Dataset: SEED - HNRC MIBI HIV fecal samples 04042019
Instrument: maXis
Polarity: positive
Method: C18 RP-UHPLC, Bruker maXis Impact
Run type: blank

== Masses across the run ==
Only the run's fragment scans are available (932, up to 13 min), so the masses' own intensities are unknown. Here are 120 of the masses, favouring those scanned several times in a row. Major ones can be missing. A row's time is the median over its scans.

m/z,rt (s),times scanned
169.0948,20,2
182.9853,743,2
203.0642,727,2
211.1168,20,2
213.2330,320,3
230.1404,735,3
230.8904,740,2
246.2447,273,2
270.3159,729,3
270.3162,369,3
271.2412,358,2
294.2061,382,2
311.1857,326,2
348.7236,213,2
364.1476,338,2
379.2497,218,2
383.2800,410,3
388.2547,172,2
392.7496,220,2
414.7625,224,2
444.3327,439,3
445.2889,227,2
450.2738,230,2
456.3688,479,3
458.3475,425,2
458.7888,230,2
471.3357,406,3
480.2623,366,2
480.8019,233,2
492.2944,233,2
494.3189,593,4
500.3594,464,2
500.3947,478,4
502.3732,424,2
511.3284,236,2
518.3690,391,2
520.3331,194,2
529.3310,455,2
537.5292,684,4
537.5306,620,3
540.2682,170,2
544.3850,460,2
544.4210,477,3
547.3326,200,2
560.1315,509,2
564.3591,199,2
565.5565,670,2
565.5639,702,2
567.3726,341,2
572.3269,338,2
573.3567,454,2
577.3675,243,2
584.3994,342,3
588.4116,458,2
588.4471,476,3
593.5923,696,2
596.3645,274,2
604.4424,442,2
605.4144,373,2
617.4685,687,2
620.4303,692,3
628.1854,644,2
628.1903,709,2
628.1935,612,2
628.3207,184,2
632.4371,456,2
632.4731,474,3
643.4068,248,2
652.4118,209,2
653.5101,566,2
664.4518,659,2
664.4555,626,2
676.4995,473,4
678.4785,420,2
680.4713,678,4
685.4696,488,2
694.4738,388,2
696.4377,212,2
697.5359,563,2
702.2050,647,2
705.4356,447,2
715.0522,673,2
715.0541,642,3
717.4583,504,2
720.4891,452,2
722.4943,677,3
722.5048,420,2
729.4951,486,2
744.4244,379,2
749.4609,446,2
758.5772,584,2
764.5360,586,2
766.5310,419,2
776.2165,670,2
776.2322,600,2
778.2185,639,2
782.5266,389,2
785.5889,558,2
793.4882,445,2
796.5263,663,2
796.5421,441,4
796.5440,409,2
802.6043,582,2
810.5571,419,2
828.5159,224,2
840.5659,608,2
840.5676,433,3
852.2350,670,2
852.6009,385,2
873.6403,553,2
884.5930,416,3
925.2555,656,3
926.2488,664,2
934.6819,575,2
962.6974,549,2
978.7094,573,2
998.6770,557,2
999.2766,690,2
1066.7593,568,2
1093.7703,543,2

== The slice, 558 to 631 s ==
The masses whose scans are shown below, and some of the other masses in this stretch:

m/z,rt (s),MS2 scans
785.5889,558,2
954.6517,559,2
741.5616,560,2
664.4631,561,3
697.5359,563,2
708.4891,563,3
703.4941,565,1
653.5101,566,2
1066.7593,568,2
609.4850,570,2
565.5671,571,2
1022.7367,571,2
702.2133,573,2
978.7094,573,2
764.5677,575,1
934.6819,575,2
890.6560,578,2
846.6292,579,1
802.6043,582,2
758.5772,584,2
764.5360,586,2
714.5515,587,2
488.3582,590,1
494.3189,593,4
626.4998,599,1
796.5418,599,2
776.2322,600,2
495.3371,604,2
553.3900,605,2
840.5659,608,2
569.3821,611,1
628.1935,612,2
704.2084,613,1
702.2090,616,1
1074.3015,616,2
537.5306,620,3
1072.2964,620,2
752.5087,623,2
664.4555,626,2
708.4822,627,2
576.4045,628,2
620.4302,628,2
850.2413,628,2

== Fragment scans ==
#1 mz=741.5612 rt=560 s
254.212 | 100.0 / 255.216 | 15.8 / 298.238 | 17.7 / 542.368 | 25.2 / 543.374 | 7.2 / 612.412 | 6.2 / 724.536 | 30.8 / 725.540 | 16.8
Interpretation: Mass differences fit NH3 to 724.536. Candidate ion formulas, none certain: C41H77N2O9+, score 0.45. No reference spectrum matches.

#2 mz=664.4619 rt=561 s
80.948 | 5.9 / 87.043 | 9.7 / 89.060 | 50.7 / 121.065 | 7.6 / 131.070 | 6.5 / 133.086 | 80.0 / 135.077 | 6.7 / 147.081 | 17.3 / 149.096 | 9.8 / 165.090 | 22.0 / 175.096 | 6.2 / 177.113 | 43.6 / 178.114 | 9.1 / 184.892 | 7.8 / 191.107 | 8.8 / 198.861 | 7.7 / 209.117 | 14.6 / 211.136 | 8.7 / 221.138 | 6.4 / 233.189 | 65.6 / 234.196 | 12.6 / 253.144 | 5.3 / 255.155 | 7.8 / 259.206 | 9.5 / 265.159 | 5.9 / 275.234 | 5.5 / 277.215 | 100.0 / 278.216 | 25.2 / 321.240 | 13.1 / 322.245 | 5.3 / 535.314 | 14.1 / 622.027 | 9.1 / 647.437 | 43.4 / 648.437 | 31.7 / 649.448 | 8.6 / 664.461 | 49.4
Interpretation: Ion formula C34H66NO11+; adduct and structure open. (p = 0.99). Class: Benzene and substituted derivatives.
Peaks:
- m/z 87.043 C4H7O2+
- m/z 89.060 C4H9O2+
- m/z 121.065 C8H9O+
- m/z 149.096 C10H13O+
- m/z 175.096 C8H15O4+
- m/z 191.107 C12H15O2+
- m/z 209.117 C12H17O3+
- m/z 233.189 C16H25O+
- m/z 253.144 C14H21O4+
- m/z 259.206 C18H27O+
- m/z 265.159 C19H21O+
- m/z 277.215 C18H29O2+
- m/z 535.314 C26H47O11+ loss of C8H19N
- m/z 647.437 C34H63O11+ loss of NH3
- m/z 648.437 C33H62NO11+ loss of CH4
- m/z 664.461 C34H66NO11+ precursor

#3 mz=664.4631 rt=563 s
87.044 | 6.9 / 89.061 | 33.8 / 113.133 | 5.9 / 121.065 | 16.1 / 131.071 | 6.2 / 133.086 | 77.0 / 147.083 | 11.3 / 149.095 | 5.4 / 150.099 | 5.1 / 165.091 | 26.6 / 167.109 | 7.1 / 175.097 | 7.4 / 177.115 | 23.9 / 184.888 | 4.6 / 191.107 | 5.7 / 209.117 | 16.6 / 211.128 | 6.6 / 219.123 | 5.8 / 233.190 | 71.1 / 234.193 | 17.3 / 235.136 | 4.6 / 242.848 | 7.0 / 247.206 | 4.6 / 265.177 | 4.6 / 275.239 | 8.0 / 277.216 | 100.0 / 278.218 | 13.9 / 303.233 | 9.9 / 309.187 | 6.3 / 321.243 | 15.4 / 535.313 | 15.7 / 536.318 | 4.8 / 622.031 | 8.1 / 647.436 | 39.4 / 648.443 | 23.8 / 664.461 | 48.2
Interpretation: Ion formula C34H66NO11+; adduct and structure open. (p = 0.99). Class: Benzene and substituted derivatives.
Peaks:
- m/z 87.044 C4H7O2+
- m/z 89.061 C4H9O2+
- m/z 113.133 C8H17+
- m/z 121.065 C8H9O+
- m/z 165.091 C10H13O2+
- m/z 175.097 C8H15O4+
- m/z 191.107 C12H15O2+
- m/z 209.117 C12H17O3+
- m/z 219.123 C10H19O5+
- m/z 233.190 C16H25O+
- m/z 247.206 C17H27O+
- m/z 275.239 C19H31O+
- m/z 277.216 C18H29O2+
- m/z 303.233 C20H31O2+
- m/z 309.187 C21H25O2+
- m/z 321.243 C20H33O3+
- m/z 535.313 C26H47O11+ loss of C8H19N
- m/z 647.436 C34H63O11+ loss of NH3
- m/z 664.461 C34H66NO11+ precursor

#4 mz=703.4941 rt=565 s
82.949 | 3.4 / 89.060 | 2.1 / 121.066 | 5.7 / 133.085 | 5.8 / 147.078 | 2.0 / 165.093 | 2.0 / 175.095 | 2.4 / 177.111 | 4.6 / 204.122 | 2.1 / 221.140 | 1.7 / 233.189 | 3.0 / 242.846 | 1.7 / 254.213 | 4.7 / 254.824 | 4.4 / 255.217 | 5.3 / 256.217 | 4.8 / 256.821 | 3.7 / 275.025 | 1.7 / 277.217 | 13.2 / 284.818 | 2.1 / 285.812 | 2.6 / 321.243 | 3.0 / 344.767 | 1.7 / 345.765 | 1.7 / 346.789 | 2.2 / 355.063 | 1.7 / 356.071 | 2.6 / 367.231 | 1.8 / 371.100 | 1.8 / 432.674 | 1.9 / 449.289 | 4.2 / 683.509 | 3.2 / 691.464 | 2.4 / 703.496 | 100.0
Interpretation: Low-mass fragments fit 121.066 C8H9O+, 89.060 C4H9O2+. Possible markers: 89.060 (polyethylene glycol unit). No confident formula. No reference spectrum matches.

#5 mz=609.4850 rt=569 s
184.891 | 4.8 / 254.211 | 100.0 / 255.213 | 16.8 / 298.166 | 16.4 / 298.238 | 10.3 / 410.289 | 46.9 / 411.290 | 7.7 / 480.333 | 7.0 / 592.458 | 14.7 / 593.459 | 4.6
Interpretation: Mass differences fit NH3 to 592.458. Candidate ion formulas, none certain: C35H65N2O6+, score 0.49. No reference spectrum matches.

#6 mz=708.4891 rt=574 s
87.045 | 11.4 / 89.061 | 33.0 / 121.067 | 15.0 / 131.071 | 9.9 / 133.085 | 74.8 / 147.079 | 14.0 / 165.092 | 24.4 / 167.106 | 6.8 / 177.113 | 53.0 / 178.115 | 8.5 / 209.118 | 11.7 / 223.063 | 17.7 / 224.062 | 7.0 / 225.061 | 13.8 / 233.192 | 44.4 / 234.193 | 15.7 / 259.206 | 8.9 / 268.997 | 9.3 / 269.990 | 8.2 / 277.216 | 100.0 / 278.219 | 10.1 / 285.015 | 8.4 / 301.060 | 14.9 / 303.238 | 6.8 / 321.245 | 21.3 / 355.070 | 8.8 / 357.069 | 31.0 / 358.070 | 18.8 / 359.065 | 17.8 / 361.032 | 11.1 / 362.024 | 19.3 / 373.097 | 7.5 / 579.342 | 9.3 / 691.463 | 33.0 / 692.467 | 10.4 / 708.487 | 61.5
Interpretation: [M+NH4]+ of C36H66O12; a weak lead is Octoxynol-11, CC(C)(C)CC(C)(C)c1ccc(OCCOCCOCCOCCOCCOCCOCCOCCOCCOCCOCCO)cc1 or something close to it. (p = 0.50).
Ranked candidates for C36H66O12 [M+NH4]+:
- Octoxynol-11, CC(C)(C)CC(C)(C)c1ccc(OCCOCCOCCOCCOCCOCCOCCOCCOCCOCCOCCO)cc1, p=30%
- CCCCCCCCc1ccc(OCCOCCOCCOCCOCCOCCOCCOCCOCCOCCOCCO)cc1, p=11%
- other, p=59%
Peaks:
- m/z 87.045 C4H7O2+
- m/z 89.061 C4H9O2+
- m/z 165.092 C10H13O2+
- m/z 167.106 C10H15O2+
- m/z 209.118 C12H17O3+
- m/z 225.061 C7H13O8+
- m/z 233.192 C16H25O+
- m/z 259.206 C18H27O+
- m/z 277.216 C18H29O2+
- m/z 321.245 C20H33O3+
- m/z 579.342 C28H51O12+ loss of C8H19N
- m/z 691.463 C36H67O12+ loss of NH3
- m/z 708.487 C36H70NO12+ precursor

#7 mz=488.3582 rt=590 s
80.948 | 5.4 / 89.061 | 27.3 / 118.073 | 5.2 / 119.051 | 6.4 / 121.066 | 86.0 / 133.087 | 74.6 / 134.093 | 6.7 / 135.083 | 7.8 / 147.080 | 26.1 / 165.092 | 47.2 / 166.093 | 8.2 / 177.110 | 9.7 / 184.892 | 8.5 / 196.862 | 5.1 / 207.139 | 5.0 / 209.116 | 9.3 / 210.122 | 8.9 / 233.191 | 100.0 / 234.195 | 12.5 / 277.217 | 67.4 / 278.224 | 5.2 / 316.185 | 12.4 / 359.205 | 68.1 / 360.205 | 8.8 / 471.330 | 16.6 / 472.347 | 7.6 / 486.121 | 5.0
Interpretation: [M+NH4]+ of C26H46O7; a weak lead is CC(C)(C)CC(C)(C)c1ccc(OCCOCCOCCOCCOCCOCCO)cc1 or something close to it. (p = 0.52). Class: Benzene and substituted derivatives.
Ranked candidates for C26H46O7 [M+NH4]+:
- CC(C)(C)CC(C)(C)c1ccc(OCCOCCOCCOCCOCCOCCO)cc1, p=39%
- other, p=61%
Peaks:
- m/z 119.051 C8H7O+
- m/z 121.066 C8H9O+
- m/z 165.092 C10H13O2+
- m/z 207.139 C13H19O2+
- m/z 233.191 C16H25O+
- m/z 359.205 C18H31O7+ loss of C8H19N
- m/z 360.205 C17H30NO7+ loss of C9H20
- m/z 471.330 C26H47O7+ loss of NH3

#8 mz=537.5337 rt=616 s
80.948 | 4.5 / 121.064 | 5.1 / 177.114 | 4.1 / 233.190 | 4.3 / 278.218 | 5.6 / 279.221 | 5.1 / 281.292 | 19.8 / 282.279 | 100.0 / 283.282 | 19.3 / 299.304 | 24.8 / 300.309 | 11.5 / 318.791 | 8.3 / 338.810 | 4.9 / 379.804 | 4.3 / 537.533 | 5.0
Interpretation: [M+H]+ of C34H68N2O2; a weak lead is N-[2-(hexadecanoylamino)ethyl]hexadecanamide, CCCCCCCCCCCCCCCC(=O)NCCNC(=O)CCCCCCCCCCCCCCC or something close to it. (p = 0.59). Class: Fatty Acyls. This scan alone may not settle the call.
Peaks:
- m/z 121.064 C8H9O+
- m/z 233.190 C16H25O+
- m/z 282.279 C18H36NO+
- m/z 299.304 C18H39N2O+
- m/z 537.533 C34H69N2O2+ precursor

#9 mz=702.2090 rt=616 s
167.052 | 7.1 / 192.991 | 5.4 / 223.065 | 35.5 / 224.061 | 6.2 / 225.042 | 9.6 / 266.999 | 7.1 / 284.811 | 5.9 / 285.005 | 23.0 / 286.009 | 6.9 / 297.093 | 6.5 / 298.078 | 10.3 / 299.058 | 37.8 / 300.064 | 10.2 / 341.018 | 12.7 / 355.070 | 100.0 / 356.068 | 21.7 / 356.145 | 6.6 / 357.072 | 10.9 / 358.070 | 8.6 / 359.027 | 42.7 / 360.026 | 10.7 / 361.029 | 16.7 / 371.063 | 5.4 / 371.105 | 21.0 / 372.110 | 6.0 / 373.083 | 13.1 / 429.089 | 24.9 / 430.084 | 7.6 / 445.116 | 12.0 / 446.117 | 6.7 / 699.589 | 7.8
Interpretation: Reads as siloxane background ion. (p = 0.95)

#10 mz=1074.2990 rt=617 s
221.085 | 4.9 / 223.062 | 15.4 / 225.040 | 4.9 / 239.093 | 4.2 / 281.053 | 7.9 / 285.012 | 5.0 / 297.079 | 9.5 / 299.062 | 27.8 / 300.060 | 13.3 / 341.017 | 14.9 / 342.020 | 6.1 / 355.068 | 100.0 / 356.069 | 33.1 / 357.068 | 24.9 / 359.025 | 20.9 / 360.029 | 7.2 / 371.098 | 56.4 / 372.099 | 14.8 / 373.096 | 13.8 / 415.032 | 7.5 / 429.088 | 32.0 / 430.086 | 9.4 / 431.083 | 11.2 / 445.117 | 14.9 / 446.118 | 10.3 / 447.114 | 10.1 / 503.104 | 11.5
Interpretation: Reads as siloxane background ion. (p = 0.95)

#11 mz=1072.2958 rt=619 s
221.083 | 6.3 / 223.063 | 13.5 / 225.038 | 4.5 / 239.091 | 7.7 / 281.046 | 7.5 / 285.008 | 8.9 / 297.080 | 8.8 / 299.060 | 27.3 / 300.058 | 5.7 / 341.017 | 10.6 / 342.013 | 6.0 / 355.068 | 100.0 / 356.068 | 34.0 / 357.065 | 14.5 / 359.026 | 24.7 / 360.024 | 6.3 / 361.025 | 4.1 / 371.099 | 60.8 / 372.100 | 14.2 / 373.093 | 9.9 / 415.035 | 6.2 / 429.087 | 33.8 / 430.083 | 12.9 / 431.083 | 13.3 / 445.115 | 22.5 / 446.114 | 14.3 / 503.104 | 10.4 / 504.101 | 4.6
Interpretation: Reads as siloxane background ion. (p = 0.95)

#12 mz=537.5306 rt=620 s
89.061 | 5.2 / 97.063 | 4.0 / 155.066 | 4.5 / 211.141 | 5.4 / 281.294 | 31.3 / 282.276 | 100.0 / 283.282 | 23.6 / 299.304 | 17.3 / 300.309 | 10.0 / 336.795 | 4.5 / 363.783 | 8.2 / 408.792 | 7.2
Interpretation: Best ion formula, uncertain: C34H69N2O2+. This scan alone may not settle the call.

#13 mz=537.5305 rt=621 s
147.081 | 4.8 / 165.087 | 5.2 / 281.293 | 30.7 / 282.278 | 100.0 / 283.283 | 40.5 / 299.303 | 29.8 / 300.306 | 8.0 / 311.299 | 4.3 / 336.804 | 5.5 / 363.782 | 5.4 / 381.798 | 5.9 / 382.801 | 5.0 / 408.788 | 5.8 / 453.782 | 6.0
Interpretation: Best ion formula, uncertain: C34H69N2O2+. This scan alone may not settle the call.

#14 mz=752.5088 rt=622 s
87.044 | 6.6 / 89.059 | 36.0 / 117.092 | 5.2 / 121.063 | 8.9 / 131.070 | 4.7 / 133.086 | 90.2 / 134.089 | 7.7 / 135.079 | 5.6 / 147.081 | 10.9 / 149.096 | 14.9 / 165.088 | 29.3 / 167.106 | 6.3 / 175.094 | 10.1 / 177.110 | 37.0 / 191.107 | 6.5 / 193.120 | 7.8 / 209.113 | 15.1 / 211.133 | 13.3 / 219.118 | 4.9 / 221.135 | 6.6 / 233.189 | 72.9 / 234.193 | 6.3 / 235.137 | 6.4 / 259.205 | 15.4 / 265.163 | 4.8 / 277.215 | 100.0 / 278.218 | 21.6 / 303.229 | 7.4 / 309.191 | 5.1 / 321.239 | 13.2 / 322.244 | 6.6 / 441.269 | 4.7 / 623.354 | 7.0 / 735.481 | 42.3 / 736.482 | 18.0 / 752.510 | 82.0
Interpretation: Mass differences fit NH3 to 735.481. Low-mass fragments fit 89.059 C4H9O2+, 87.044 C4H7O2+. Possible markers: 89.059 (polyethylene glycol unit). No confident formula. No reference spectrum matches.

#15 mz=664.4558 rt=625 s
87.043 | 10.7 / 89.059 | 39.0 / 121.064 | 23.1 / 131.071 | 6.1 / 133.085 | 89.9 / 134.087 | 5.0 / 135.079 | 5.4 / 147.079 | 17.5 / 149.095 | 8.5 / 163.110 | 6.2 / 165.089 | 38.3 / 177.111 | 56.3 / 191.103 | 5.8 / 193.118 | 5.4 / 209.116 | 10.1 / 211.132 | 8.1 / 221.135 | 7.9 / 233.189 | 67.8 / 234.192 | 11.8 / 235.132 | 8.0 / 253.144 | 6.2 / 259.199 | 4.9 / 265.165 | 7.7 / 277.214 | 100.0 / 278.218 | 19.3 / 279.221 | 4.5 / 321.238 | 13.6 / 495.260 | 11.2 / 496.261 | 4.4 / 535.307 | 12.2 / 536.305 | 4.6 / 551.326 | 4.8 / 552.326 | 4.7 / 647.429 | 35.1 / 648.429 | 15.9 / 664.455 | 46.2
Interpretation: Mass differences fit NH3 to 647.429. Low-mass fragments fit 89.059 C4H9O2+, 87.043 C4H7O2+. Possible markers: 89.059 (polyethylene glycol unit). No confident formula. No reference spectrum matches.

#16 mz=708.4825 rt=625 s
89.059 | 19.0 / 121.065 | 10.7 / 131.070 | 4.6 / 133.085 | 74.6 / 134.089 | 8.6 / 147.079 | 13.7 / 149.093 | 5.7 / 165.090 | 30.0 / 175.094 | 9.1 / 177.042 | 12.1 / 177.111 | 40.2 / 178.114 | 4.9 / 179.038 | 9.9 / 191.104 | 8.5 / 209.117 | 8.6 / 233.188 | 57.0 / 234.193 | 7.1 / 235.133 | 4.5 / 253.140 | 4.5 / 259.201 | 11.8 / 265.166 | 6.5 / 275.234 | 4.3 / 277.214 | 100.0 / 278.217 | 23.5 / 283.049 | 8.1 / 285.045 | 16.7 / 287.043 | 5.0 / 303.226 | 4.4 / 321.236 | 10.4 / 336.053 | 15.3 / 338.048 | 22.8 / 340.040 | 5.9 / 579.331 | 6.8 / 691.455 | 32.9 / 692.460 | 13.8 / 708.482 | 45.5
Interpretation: Mass differences fit NH3 to 691.455. Low-mass fragments fit 89.059 C4H9O2+. Possible markers: 89.059 (polyethylene glycol unit). No confident formula. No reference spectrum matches.

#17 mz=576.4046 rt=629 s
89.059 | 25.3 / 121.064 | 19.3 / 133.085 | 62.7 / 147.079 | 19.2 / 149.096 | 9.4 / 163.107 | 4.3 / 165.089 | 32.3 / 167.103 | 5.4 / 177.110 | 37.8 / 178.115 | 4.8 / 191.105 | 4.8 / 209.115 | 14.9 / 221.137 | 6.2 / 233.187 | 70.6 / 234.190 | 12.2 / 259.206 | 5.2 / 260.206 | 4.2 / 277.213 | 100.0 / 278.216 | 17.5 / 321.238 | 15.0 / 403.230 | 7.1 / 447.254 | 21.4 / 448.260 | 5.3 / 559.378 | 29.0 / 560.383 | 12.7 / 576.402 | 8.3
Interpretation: Mass differences fit NH3 to 559.378. Low-mass fragments fit 89.059 C4H9O2+. Possible markers: 89.059 (polyethylene glycol unit). Candidate ion formulas, none certain: C29H58N3O6S+, score 0.11. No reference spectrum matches.

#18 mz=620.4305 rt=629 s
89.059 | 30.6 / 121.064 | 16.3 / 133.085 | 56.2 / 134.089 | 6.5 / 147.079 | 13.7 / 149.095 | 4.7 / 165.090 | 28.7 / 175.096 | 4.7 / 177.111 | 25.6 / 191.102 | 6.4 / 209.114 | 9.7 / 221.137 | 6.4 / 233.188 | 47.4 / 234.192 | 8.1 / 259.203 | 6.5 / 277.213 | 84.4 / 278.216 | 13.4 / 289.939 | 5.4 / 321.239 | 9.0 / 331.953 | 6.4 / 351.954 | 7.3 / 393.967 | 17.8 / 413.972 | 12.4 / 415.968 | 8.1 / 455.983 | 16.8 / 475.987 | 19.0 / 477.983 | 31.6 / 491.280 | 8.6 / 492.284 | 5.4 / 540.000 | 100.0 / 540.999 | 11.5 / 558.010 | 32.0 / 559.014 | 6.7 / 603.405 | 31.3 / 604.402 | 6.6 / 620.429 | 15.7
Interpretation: Mass differences fit NH3 to 603.405. Low-mass fragments fit 89.059 C4H9O2+. Possible markers: 89.059 (polyethylene glycol unit). No confident formula. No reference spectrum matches.

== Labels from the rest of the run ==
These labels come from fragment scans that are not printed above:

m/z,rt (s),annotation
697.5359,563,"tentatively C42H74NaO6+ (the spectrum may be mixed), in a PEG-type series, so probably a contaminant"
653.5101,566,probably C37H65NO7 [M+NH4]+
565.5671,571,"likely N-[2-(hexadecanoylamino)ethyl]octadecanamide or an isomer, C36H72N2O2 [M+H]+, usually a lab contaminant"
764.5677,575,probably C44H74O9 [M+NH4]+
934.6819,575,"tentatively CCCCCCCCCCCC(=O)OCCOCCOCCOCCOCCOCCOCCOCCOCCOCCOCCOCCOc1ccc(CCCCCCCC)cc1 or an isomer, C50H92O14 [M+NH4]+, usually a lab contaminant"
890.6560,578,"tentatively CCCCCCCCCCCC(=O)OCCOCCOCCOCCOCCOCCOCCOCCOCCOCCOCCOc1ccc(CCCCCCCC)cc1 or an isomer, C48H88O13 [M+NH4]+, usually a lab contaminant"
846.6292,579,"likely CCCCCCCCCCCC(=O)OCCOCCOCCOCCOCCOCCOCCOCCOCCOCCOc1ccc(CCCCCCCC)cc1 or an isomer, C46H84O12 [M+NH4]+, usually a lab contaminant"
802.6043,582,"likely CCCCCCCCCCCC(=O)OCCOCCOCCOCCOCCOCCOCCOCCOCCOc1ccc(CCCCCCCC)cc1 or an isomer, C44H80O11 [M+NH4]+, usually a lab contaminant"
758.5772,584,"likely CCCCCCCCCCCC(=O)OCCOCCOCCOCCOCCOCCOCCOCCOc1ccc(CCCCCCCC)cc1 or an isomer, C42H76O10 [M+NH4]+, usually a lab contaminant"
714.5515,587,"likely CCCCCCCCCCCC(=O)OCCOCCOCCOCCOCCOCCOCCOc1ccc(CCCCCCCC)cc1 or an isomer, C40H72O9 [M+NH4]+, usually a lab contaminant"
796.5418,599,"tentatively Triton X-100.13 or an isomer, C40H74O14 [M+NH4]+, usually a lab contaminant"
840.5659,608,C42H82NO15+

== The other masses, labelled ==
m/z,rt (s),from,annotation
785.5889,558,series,"probably a PEG-type polymer or detergent, in a series with steps of C2H4O"
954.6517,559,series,"probably a PEG-type polymer or detergent, in a series with steps of C2H4O"
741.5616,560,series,"probably a PEG-type polymer or detergent, in a series with steps of C2H4O"
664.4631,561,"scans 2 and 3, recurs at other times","C34H66NO11+ (perhaps background, or a peak's tail)"
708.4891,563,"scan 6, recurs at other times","tentatively Octoxynol-11 or an isomer, C36H66O12 [M+NH4]+, usually a lab contaminant (perhaps background, or a peak's tail)"
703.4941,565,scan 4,unknown
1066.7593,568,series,"probably a PEG-type polymer or detergent, in a series with steps of C2H4O"
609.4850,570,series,"probably a PEG-type polymer or detergent, in a series with steps of C2H4O"
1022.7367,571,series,"probably a PEG-type polymer or detergent, in a series with steps of C2H4O"
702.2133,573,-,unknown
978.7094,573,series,"probably a PEG-type polymer or detergent, in a series with steps of C2H4O"
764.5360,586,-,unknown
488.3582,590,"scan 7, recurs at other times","tentatively CC(C)(C)CC(C)(C)c1ccc(OCCOCCOCCOCCOCCOCCO)cc1 or an isomer, C26H46O7 [M+NH4]+, usually a lab contaminant (perhaps background, or a peak's tail)"
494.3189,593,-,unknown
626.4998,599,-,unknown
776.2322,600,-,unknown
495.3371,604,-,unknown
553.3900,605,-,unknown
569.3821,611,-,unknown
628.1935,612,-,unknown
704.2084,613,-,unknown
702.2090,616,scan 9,probably a siloxane background ion
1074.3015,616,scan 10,probably a siloxane background ion
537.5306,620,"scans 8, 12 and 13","tentatively N-[2-(hexadecanoylamino)ethyl]hexadecanamide or an isomer, C34H68N2O2 [M+H]+, usually a lab contaminant"
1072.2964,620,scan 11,probably a siloxane background ion
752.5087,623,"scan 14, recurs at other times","unknown (perhaps background, or a peak's tail)"
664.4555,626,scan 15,unknown
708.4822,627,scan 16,unknown
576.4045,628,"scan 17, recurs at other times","unknown (perhaps background, or a peak's tail)"
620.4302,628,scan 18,unknown
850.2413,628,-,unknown